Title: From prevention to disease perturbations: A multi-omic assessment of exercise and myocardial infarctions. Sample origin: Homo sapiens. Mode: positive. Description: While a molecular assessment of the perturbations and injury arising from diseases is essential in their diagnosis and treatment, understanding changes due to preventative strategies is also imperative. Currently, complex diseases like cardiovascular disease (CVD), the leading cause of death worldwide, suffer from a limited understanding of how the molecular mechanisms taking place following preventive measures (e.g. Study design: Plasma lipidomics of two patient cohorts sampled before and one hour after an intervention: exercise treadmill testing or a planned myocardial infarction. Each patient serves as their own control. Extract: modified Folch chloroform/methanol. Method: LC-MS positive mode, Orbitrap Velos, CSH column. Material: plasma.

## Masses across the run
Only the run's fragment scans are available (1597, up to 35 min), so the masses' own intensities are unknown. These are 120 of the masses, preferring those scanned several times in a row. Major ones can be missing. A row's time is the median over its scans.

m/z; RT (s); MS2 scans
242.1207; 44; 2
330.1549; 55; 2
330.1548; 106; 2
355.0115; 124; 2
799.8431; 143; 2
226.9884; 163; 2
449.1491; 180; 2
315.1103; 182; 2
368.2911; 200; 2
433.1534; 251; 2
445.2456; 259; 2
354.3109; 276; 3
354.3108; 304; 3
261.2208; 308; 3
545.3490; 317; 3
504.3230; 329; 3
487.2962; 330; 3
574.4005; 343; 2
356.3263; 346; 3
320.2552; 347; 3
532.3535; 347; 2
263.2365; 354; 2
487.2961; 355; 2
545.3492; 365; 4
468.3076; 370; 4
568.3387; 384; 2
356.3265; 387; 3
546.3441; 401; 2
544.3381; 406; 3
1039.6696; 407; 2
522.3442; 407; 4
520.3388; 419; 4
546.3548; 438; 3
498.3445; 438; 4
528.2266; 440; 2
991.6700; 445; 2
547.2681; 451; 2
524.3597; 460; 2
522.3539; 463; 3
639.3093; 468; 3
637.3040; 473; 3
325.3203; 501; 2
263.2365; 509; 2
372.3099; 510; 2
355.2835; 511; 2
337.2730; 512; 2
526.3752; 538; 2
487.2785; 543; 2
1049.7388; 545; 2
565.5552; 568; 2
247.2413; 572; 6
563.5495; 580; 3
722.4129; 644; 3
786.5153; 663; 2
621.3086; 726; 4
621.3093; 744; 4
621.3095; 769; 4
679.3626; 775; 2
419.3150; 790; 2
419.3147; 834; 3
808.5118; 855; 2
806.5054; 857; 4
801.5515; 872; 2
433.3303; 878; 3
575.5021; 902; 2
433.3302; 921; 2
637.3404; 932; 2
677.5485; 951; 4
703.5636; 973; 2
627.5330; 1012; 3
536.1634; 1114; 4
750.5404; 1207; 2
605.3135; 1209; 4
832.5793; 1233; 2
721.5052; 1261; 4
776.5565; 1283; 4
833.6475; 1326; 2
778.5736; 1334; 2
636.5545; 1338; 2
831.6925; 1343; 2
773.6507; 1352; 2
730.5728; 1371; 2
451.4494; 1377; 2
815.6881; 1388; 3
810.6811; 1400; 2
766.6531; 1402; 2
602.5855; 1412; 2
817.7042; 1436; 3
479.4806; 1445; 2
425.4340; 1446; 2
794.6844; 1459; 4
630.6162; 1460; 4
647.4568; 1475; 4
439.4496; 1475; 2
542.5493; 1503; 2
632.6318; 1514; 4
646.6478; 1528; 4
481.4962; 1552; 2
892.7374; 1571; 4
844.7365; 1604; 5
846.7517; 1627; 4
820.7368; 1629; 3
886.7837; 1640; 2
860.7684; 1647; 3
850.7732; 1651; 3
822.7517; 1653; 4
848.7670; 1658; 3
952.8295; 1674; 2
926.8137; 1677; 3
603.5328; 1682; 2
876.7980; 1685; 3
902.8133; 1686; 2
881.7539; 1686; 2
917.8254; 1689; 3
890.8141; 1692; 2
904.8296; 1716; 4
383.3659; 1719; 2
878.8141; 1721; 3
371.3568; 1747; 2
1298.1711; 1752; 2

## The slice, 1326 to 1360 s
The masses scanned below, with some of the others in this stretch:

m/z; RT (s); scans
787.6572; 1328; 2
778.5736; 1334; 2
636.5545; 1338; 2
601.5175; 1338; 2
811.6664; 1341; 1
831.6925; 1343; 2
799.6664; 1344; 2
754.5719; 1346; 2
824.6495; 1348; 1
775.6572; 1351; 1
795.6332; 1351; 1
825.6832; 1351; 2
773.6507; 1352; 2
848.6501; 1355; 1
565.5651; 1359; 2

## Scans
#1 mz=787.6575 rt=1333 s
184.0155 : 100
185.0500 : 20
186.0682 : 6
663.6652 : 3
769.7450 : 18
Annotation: Tentatively the lipid SM 40:2;O2 (C45H89N2O6P, [M+H]+). What was isolated is the M+2 isotope of that ion.

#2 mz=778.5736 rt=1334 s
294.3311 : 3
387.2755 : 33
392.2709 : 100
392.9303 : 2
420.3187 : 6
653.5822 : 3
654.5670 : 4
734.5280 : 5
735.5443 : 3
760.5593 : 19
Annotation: Ion formula C45H81NO7P+; adduct and structure open. Likely class: Glycerophospholipids. This scan alone may not settle the call.

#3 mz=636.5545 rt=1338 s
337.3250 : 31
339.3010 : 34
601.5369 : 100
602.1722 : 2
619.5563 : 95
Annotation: Tentative composition C39H74NO5+. This scan alone may not settle the call.

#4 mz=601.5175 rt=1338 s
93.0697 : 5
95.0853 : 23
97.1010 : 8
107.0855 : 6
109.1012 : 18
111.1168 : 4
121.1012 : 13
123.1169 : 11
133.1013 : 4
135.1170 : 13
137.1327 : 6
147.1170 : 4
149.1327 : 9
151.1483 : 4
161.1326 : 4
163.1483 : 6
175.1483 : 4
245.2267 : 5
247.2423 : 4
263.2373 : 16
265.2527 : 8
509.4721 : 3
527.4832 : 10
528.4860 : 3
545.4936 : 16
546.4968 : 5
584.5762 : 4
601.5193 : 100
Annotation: Tentative composition C39H69O4+.
Fragment ions:
- 93.0697 = C7H9+
- 95.0853 = C7H11+
- 97.1010 = C7H13+
- 107.0855 = C8H11+
- 109.1012 = C8H13+
- 111.1168 = C8H15+
- 121.1012 = C9H13+
- 123.1169 = C9H15+
- 133.1013 = C10H13+
- 135.1170 = C10H15+
- 137.1327 = C10H17+
- 147.1170 = C11H15+
- 149.1327 = C11H17+
- 151.1483 = C11H19+
- 161.1326 = C12H17+
- 163.1483 = C12H19+
- 175.1483 = C13H19+
- 245.2267 = C18H29+
- 247.2423 = C18H31+
- 263.2373 = C18H31O+
- 265.2527 = C18H33O+
- 509.4721 = C36H61O+ (C3H8O3 lost)
- 527.4832 = C36H63O2+ (C3H6O2 lost)
- 545.4936 = C36H65O3+ (C3H4O lost)
- 601.5193 = precursor

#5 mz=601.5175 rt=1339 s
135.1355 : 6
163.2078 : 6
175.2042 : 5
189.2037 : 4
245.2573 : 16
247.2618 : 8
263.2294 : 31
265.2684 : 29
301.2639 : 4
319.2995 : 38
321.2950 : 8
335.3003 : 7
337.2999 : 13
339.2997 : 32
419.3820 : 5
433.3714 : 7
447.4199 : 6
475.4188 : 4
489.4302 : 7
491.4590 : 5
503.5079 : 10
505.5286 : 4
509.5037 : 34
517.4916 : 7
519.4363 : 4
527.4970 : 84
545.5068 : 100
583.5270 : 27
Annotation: Tentative composition C39H69O4+. This scan alone may not settle the call. Much of the strong signal is not assigned to this ion.

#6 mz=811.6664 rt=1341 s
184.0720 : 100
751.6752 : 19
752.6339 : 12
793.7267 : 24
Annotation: [M+H]+ of SM 42:3;O2, C47H91N2O6P (rule-based lipid annotation).
Fragment ions:
- 752.6339 = C45H87NO5P+ (C2H5NO lost)

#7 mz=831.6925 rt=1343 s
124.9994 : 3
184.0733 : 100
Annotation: Tentative composition C47H96N2O7P+.
Fragment ions:
- 184.0733 = C5H15NO4P+

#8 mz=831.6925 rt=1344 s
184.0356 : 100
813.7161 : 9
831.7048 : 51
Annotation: Tentative composition C47H96N2O7P+. This scan alone may not settle the call.

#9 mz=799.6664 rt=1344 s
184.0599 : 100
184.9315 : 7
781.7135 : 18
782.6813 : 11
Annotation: Tentative composition C46H92N2O6P+. This scan alone may not settle the call.

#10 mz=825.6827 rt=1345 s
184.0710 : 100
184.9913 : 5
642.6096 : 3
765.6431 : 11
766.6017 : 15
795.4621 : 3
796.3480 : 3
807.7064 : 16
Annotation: Ion formula C48H94N2O6P+; adduct and structure open. This scan alone may not settle the call. Much of the strong signal is not assigned to this ion.

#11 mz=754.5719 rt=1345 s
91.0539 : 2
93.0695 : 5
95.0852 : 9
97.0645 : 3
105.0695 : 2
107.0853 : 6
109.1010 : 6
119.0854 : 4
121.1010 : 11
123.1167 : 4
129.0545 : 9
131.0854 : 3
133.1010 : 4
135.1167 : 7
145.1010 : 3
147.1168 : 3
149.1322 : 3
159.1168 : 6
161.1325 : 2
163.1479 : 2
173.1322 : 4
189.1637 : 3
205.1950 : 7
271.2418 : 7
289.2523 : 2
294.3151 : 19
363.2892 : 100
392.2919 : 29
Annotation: Ion formula C43H81NO7P+; adduct and structure open. Likely class: Glycerophospholipids.
Fragment ions:
- 93.0695 = C7H9+
- 95.0852 = C7H11+
- 107.0853 = C8H11+
- 109.1010 = C8H13+
- 119.0854 = C9H11+
- 121.1010 = C9H13+
- 123.1167 = C9H15+
- 129.0545 = C6H9O3+
- 135.1167 = C10H15+
- 159.1168 = C12H15+
- 205.1950 = C15H25+
- 271.2418 = C20H31+
- 294.3151 = C20H40N+
- 363.2892 = C23H39O3+
- 392.2919 = C20H43NO4P+

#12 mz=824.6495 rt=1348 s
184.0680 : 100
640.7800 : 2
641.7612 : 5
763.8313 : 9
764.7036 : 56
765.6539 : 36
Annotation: Tentative composition C48H91NO7P+. This scan alone may not settle the call. Much of the strong signal is not assigned to this ion.

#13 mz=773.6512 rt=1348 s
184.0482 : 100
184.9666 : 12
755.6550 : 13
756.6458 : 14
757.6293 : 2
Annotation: Tentative composition C44H90N2O6P+. This scan alone may not settle the call.

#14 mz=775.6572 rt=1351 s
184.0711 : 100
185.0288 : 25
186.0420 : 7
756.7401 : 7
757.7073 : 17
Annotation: Ion formula C44H90N2O6P+; adduct and structure open. What was isolated is the M+2 isotope of that ion.

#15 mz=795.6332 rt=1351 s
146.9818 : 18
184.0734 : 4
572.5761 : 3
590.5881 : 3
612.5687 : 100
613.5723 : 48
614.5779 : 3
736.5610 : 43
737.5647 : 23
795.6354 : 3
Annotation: Likely formula C44H89N2O6P ([M+Na]+, ion C44H89N2NaO6P+). Likely class: Sphingolipids.
Fragment ions:
- 146.9818 = C2H5NaO4P+
- 736.5610 = C41H80NNaO6P+ (C3H9N lost)
- 795.6354 = precursor

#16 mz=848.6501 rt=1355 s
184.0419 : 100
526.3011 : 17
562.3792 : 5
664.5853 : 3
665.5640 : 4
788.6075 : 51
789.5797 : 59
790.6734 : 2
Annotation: Tentative composition C50H91NO7P+. This scan alone may not settle the call.

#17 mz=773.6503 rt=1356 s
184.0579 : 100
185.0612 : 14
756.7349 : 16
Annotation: Elutes with scan 15, and the two masses fit one molecule, C44H89N2O6P, as [M+Na]+ there and [M+H]+ here. That would make the ion C44H90N2O6P+.

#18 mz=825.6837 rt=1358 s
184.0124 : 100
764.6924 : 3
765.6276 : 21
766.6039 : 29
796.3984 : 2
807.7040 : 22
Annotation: Probably SM 43:3;O2, C48H93N2O6P, as [M+H]+. This scan alone may not settle the call.
Fragment ions:
- 765.6276 = C45H86N2O5P+ (C3H8O lost)

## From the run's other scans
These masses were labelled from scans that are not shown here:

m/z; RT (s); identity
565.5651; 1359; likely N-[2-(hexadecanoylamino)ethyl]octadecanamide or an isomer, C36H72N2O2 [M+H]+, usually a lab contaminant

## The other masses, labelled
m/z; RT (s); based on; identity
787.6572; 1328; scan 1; perhaps an isotope peak of C45H90N2O6P+
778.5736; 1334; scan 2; probably C45H81NO7P+
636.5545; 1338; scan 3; tentatively C39H74NO5+
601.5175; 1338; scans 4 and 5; tentatively C39H69O4+
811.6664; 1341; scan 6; SM 42:3;O2, C47H91N2O6P [M+H]+
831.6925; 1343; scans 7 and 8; tentatively C47H96N2O7P+
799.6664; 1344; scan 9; tentatively C46H92N2O6P+
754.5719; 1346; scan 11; C43H81NO7P+
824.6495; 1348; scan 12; tentatively C48H91NO7P+ (the spectrum may be mixed)
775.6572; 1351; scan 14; perhaps an isotope peak of C44H90N2O6P+
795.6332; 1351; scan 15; probably C44H89N2O6P [M+Na]+
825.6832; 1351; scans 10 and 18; likely SM 43:3;O2, C48H93N2O6P [M+H]+
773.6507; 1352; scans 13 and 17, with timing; probably [M+H]+ of the molecule that gives 795.6332 (C44H89N2O6P)
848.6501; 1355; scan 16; tentatively C50H91NO7P+

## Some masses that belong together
- At 1351 s, 2 masses probably come from one molecule, C44H89N2O6P: 795.6332 [M+Na]+ and 773.6507 [M+H]+.